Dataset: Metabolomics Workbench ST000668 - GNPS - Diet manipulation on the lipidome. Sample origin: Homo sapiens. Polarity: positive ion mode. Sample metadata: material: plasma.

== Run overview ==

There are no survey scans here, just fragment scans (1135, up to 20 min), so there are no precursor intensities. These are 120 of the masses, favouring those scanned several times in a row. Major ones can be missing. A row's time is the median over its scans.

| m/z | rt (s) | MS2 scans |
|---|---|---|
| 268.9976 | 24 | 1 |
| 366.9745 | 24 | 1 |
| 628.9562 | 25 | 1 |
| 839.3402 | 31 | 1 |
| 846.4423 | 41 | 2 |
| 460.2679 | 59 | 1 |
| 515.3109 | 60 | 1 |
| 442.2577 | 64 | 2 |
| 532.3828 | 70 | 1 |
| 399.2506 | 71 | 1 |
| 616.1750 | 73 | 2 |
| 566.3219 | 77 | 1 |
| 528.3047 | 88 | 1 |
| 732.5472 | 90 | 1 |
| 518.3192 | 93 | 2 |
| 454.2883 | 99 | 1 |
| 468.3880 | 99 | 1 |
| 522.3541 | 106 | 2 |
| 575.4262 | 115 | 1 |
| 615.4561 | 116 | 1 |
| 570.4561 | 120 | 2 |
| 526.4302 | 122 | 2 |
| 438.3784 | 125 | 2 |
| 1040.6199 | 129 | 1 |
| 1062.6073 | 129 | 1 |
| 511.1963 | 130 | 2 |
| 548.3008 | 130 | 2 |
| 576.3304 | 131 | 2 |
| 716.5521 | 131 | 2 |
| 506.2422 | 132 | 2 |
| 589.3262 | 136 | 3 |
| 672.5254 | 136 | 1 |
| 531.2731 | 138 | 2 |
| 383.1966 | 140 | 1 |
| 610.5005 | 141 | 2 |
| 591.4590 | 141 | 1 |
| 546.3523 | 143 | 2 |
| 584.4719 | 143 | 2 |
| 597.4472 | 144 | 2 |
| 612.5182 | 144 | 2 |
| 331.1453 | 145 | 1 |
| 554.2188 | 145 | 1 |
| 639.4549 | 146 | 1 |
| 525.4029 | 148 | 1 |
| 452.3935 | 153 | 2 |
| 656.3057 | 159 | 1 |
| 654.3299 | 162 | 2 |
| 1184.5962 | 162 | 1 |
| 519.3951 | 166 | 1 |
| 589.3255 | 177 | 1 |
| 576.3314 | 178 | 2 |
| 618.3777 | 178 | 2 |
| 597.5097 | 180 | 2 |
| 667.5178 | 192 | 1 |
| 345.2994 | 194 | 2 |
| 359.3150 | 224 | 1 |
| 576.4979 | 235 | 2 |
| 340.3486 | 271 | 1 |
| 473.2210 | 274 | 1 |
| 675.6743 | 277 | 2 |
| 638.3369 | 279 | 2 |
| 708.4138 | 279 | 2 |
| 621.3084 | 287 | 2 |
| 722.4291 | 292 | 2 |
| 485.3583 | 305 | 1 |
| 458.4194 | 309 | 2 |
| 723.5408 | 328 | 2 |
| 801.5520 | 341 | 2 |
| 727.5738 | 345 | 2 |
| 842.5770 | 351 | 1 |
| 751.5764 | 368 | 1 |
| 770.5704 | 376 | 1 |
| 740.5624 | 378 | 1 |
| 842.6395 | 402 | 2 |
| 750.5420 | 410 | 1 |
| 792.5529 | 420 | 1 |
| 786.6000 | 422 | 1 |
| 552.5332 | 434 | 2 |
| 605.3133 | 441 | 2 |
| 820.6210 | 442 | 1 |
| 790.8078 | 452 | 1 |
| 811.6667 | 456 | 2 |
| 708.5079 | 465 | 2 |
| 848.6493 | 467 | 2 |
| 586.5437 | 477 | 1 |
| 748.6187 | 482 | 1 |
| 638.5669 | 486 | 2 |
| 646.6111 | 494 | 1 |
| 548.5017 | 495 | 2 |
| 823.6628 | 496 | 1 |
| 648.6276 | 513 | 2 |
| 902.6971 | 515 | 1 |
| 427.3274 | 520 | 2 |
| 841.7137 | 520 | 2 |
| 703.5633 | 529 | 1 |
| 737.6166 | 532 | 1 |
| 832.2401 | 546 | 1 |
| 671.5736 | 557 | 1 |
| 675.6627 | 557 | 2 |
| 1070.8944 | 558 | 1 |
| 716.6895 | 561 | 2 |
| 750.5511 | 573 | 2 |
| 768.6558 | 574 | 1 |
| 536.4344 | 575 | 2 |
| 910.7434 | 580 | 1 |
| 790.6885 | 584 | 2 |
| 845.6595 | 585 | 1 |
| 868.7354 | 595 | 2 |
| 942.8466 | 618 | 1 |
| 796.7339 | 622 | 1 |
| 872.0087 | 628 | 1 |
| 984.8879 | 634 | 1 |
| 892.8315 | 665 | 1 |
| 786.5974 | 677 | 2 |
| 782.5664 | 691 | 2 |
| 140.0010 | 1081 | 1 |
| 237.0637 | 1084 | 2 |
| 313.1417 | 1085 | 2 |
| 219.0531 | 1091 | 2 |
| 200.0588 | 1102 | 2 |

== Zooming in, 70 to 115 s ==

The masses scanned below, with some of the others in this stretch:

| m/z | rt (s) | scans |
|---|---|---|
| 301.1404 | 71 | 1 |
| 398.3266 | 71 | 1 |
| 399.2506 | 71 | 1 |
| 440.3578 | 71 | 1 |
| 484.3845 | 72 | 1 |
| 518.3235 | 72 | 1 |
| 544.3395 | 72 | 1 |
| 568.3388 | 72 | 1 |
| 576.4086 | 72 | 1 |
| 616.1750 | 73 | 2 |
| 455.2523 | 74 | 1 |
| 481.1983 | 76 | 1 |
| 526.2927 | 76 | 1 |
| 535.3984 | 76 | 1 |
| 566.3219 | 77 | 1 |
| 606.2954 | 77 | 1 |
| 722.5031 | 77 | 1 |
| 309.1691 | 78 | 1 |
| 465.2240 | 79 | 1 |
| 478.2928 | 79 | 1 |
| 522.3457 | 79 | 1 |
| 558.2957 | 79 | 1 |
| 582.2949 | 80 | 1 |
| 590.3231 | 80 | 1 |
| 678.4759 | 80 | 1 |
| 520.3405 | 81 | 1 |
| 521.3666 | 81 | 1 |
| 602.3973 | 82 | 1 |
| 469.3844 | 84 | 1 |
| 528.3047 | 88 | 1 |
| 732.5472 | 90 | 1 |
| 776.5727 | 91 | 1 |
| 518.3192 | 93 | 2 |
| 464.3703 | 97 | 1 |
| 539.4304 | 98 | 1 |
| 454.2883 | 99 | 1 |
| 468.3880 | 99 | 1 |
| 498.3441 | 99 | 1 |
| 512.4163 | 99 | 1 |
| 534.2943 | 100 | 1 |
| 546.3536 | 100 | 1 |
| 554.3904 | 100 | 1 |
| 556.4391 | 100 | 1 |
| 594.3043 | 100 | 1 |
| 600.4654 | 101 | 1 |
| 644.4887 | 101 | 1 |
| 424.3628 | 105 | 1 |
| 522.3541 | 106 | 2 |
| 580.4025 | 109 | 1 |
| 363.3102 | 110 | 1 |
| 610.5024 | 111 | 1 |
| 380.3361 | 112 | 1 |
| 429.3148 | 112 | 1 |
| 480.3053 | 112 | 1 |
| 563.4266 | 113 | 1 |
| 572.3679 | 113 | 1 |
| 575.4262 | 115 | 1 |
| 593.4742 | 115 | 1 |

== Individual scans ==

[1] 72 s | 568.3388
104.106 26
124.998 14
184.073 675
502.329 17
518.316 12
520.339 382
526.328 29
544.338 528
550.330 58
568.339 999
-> [M+H]+ of LPC 22:6, C30H50NO7P (rule-based lipid annotation).
Peaks: 568.339 precursor; 550.330 C30H49NO6P+ (H2O lost); 526.328 C28H49NO6P+ (C2H2O lost); 184.073 C5H15NO4P+

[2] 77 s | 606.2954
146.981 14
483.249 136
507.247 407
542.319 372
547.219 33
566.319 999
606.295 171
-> Appears at about the same time as scan 1, and together they fit one molecule, C30H50NO7P, as [M+H]+ there and [M+K]+ here. The ion is then C30H50KNO7P+.

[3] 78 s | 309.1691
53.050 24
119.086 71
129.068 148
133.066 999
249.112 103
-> Best ion formula, uncertain: C17H25O5+. A better scan would help confirm this.

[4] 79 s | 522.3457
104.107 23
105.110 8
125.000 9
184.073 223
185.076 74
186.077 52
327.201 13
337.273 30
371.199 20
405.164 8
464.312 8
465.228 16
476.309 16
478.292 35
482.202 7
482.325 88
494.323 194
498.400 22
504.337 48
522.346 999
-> Mass differences fit H2O to 504.337. Small ions: 104.107 C5H14NO+.

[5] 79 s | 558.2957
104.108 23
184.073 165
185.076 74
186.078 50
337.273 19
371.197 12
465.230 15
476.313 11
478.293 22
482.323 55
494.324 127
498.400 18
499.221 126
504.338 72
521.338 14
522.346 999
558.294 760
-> Best ion formula, uncertain: C26H50KNO7P+. This ion alone may not settle the call.

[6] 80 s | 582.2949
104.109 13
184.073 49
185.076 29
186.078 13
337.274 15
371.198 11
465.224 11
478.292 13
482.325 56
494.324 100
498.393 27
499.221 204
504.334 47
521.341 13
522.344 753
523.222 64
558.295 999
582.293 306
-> Best ion formula, uncertain: C28H50KNO7P+. This ion alone may not settle the call.

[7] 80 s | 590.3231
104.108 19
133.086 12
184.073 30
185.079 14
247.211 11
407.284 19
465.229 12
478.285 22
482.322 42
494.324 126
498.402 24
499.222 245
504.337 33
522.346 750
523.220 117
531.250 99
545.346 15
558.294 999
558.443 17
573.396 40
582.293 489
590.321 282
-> Best ion formula, uncertain: C30H50NNaO7P+. A better scan would help confirm this.

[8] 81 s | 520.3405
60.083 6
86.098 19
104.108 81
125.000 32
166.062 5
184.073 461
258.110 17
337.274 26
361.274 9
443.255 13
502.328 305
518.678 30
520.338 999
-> Lipid: LPC 18:2 (C26H50NO7P, [M+H]+).
Peaks: 520.338 precursor; 502.328 C26H49NO6P+ (H2O lost); 337.274 C21H37O3+; 184.073 C5H15NO4P+; 125.000 C2H6O4P+

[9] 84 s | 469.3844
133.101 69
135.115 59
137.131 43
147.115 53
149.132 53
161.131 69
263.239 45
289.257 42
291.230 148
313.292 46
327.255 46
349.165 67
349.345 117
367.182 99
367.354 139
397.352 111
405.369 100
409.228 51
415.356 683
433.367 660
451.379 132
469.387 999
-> Mass differences fit CH2O2 + H2O to 405.369. Small ions: 149.132 C11H17+, 133.101 C10H13+.

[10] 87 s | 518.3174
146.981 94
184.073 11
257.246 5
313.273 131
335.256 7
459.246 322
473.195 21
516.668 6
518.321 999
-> A weak lead: LPC 16:0, C24H50NO7P, [M+Na]+. (p = 0.63).
Peaks: 518.321 precursor; 459.246 C21H41NaO7P+ (C3H9N lost); 313.273 C19H37O3+; 146.981 C2H5NaO4P+

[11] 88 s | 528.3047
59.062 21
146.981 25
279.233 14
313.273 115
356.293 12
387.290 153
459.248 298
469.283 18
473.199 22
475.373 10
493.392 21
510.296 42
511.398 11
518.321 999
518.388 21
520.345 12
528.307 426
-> Best ion formula, uncertain: C27H47NO7P+. Much of the strong signal is not assigned to this ion.

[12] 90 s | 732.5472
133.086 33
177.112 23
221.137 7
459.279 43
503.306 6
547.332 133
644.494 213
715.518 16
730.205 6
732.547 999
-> Best ion formula, uncertain: C36H78NO13+. (p = 0.65).
Peaks: 732.547 precursor; 715.518 C36H75O13+ (NH3 lost); 547.332 C24H51O13+; 459.279 C20H43O11+; 177.112 C8H17O4+; 133.086 C6H13O3+

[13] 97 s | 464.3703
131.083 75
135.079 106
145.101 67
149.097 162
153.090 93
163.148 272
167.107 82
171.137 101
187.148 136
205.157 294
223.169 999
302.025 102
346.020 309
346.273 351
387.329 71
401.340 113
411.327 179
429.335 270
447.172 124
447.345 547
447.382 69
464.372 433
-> Best ion formula, uncertain: C28H50NO4+. (p = 0.81).
Peaks: 464.372 precursor; 447.345 C28H47O4+ (NH3 lost); 429.335 C28H45O3+ (H2O + NH3 lost); 411.327 C28H43O2+ (2 H2O + NH3 lost); 401.340 C27H45O2+ (CH5NO2 lost); 346.273 C22H36NO2+; 223.169 C14H23O2+; 205.157 C14H21O+; 187.148 C14H19+; 171.137 C10H19O2+; 167.107 C10H15O2+; 163.148 C12H19+; 153.090 C9H13O2+; 149.097 C10H13O+; 145.101 C11H13+; 135.079 C9H11O+

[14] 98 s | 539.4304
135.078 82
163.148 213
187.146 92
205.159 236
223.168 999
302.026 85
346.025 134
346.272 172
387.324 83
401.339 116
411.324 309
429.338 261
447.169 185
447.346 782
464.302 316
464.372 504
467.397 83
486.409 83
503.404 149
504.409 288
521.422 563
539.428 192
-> Best ion formula, uncertain: C32H59O6+. A better scan would help confirm this. Much of the strong signal is not assigned to this ion.

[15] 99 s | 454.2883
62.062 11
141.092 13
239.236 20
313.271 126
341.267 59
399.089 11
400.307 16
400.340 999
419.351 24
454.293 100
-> Best ion formula, uncertain: C21H45NO7P+. Much of the strong signal is not assigned to this ion.

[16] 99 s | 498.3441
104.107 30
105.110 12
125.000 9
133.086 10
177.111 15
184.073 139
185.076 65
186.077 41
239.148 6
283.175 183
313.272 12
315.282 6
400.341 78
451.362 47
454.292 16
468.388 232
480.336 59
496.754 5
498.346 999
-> Mass differences fit H2O to 480.336. Small ions: 104.107 C5H14NO+.

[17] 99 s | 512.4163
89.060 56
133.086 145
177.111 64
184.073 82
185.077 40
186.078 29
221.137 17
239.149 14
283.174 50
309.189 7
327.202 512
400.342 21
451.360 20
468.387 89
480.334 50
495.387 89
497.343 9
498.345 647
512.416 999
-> Likely formula C26H54O8 ([M+NH4]+, ion C26H58NO8+). (p = 0.90). Likely class: Organooxygen compounds.
Ranked candidates for C26H54O8 [M+NH4]+: 0.17 Dodecylheptaglycol, CCCCCCCCCCCCOCCOCCOCCOCCOCCOCCOCCO; 0.06 CCCCCCCCCCC(C)OCCOCCOCCOCCOCCOCCOCCO (in silico); 0.05 CCCCCCCC(CCCC)OCCOCCOCCOCCOCCOCCOCCO; 0.72 other
Peaks: 512.416 precursor; 495.387 C26H55O8+ (NH3 lost); 327.202 C14H31O8+; 283.174 C12H27O7+; 177.111 C8H17O4+; 133.086 C6H13O3+; 89.060 C4H9O2+

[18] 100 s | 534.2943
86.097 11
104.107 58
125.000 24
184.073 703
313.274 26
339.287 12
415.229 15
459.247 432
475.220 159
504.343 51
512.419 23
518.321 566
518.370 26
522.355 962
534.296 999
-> Best ion formula, uncertain: C24H50KNO7P+.

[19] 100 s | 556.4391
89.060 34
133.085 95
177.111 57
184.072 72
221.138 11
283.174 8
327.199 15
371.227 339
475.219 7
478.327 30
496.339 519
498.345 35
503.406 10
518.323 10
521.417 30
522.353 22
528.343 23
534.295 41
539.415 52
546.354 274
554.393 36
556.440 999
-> Ion formula C28H62NO9+; adduct and structure open.

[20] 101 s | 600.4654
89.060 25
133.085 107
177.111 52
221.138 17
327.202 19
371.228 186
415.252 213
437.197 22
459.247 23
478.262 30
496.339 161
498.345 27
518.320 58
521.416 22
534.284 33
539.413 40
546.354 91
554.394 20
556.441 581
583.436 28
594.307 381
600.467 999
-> Ion formula C30H66NO10+; adduct and structure open.

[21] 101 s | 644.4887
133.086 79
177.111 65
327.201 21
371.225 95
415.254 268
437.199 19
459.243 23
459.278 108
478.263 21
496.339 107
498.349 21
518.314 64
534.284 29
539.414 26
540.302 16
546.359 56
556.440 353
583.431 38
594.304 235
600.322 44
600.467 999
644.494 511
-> Best ion formula, uncertain: C32H70NO11+. A better scan would help confirm this.

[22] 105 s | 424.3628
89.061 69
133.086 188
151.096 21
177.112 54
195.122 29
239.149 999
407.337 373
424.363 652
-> [M+NH4]+ of C22H46O6; probably Laureth-5, CCCCCCCCCCCCOCCOCCOCCOCCOCCO or a near isomer. (p = 0.78). Likely class: Organooxygen compounds.
Peaks: 424.363 precursor; 407.337 C22H47O6+ (NH3 lost); 239.149 C10H23O6+

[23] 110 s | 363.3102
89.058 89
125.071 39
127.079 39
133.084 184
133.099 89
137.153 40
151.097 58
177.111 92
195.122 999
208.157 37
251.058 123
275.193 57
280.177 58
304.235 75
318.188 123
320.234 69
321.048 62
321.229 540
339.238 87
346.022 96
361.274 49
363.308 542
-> [M+H]+ of C20H42O5; a weak lead is 3,6,9,12-Tetraoxatetracosan-1-ol, CCCCCCCCCCCCOCCOCCOCCOCCO or something close to it. (p = 0.69). Likely class: Organooxygen compounds. A better scan would help confirm this.
Ranked candidates for C20H42O5 [M+H]+: 0.26 3,6,9,12-Tetraoxatetracosan-1-ol, CCCCCCCCCCCCOCCOCCOCCOCCO; 0.74 other
Peaks: 363.308 precursor; 195.122 C8H19O5+; 151.097 C6H15O4+

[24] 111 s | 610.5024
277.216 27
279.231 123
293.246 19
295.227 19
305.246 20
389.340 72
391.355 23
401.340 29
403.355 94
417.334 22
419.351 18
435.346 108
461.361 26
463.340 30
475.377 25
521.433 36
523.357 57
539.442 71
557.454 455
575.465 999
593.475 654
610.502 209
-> Likely formula C36H64O6 ([M+NH4]+, ion C36H68NO6+). (p = 0.98).
Peaks: 610.502 precursor; 593.475 C36H65O6+ (NH3 lost); 575.465 C36H63O5+ (H2O + NH3 lost); 557.454 C36H61O4+ (2 H2O + NH3 lost); 539.442 C36H59O3+; 435.346 C27H47O4+; 403.355 C27H47O2+; 389.340 C26H45O2+; 279.231 C18H31O2+

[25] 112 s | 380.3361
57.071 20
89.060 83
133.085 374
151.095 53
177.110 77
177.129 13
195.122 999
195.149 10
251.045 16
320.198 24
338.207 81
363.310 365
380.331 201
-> Elutes with scan 23, and together they fit one molecule, C20H42O5, as [M+H]+ there and [M+NH4]+ here. [M+NH4]+ of C20H42O5; probably 3,6,9,12-Tetraoxatetracosan-1-ol, CCCCCCCCCCCCOCCOCCOCCOCCO or a near isomer. (p = 0.78). Likely class: Organooxygen compounds.
Peaks: 363.310 C20H43O5+ (NH3 lost); 195.122 C8H19O5+

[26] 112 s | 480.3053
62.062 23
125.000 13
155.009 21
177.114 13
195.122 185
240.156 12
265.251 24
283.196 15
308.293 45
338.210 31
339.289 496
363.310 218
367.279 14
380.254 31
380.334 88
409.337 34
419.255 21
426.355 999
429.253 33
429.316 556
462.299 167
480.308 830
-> LPE 18:1, C23H46NO7P, [M+H]+; lysophosphatidylethanolamine by its class-specific fragments.
Peaks: 480.308 precursor; 462.299 C23H45NO6P+ (H2O lost); 339.289 C21H39O3+; 308.293 C20H38NO+

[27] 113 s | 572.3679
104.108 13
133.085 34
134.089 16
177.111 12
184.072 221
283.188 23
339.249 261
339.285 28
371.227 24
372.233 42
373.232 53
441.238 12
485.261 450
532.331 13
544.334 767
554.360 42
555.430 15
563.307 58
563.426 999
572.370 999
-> Best ion formula, uncertain: C30H55NO7P+. A better scan would help confirm this.

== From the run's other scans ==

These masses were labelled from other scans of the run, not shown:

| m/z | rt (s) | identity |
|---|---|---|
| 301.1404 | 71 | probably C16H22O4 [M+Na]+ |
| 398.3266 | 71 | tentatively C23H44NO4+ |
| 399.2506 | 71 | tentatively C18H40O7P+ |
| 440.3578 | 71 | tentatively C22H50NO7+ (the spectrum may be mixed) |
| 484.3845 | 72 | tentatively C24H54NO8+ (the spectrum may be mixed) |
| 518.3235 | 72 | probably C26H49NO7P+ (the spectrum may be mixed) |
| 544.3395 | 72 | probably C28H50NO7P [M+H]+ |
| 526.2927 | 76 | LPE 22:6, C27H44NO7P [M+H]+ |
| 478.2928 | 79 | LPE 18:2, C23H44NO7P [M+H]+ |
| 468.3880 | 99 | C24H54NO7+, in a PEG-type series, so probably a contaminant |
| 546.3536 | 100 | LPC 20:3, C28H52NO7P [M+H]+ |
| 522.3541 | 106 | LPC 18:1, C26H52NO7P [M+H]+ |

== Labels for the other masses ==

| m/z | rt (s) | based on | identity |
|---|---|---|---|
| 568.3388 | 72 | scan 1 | LPC 22:6, C30H50NO7P [M+H]+ |
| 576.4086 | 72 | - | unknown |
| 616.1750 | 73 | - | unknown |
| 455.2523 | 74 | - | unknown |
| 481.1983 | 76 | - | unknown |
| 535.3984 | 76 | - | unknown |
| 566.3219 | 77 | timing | probably [M+Na]+ of the molecule that gives 544.3395 (C28H50NO7P) |
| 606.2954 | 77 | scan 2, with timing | probably [M+K]+ of the molecule that gives 568.3388 (LPC 22:6) |
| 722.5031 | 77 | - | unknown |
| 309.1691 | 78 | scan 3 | tentatively C17H25O5+ |
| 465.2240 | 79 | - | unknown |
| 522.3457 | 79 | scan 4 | unknown |
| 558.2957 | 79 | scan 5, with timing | probably [M+K]+ of the molecule that gives 520.3405 (LPC 18:2) |
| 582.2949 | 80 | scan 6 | tentatively C28H50KNO7P+ |
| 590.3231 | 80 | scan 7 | tentatively C30H50NNaO7P+ |
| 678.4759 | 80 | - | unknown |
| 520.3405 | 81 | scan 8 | LPC 18:2, C26H50NO7P [M+H]+ |
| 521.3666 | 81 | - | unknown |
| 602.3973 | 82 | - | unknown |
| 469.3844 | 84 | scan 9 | unknown |
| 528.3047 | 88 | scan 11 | tentatively C27H47NO7P+ (the spectrum may be mixed) |
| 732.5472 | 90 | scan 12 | tentatively C36H78NO13+ |
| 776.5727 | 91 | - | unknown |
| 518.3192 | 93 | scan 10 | tentatively LPC 16:0, C24H50NO7P [M+Na]+ |
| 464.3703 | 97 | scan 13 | tentatively C28H50NO4+ |
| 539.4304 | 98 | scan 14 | tentatively C32H59O6+ (the spectrum may be mixed) |
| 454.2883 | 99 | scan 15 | tentatively C21H45NO7P+ (the spectrum may be mixed) |
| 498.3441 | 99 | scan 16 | unknown |
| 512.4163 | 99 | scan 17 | probably C26H54O8 [M+NH4]+, in a PEG-type series, so probably a contaminant |
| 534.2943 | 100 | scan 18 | tentatively C24H50KNO7P+ |
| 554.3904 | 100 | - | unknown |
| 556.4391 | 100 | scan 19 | probably C28H62NO9+, in a PEG-type series, so probably a contaminant |
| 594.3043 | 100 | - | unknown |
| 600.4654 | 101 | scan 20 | probably C30H66NO10+, in a PEG-type series, so probably a contaminant |
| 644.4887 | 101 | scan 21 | tentatively C32H70NO11+, in a PEG-type series, so probably a contaminant |
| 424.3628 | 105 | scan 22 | likely Laureth-5 or an isomer, C22H46O6 [M+NH4]+, usually a lab contaminant |
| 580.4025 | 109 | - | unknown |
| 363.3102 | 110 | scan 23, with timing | probably [M+H]+ of the molecule that gives 380.3361 (likely 3,6,9,12-Tetraoxatetracosan-1-ol or an isomer), usually a lab contaminant |
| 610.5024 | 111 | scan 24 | probably C36H64O6 [M+NH4]+ |
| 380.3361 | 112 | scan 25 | likely 3,6,9,12-Tetraoxatetracosan-1-ol or an isomer, C20H42O5 [M+NH4]+, usually a lab contaminant |
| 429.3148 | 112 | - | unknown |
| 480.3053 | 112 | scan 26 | LPE 18:1, C23H46NO7P [M+H]+ |
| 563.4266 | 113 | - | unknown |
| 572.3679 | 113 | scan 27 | tentatively C30H55NO7P+ |
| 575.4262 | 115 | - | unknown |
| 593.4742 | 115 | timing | probably [M+H]+ of the molecule that gives 610.5024 (C36H64O6) |

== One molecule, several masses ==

- At 72 s, 2 masses probably come from one molecule, C28H50NO7P: 544.3395 [M+H]+ and 566.3219 [M+Na]+.
- At 72 s, 2 masses probably come from one molecule, LPC 22:6 (C30H50NO7P): 568.3388 [M+H]+ and 606.2954 [M+K]+.
- At 81 s, 2 masses probably come from one molecule, LPC 18:2 (C26H50NO7P): 520.3405 [M+H]+ and 558.2957 [M+K]+.
- At 111 s, 2 masses probably come from one molecule, C36H64O6: 610.5024 [M+NH4]+ and 593.4742 [M+H]+.
- At 112 s, 2 masses probably come from one molecule, likely 3,6,9,12-Tetraoxatetracosan-1-ol or an isomer (C20H42O5), usually a lab contaminant: 380.3361 [M+NH4]+ and 363.3102 [M+H]+.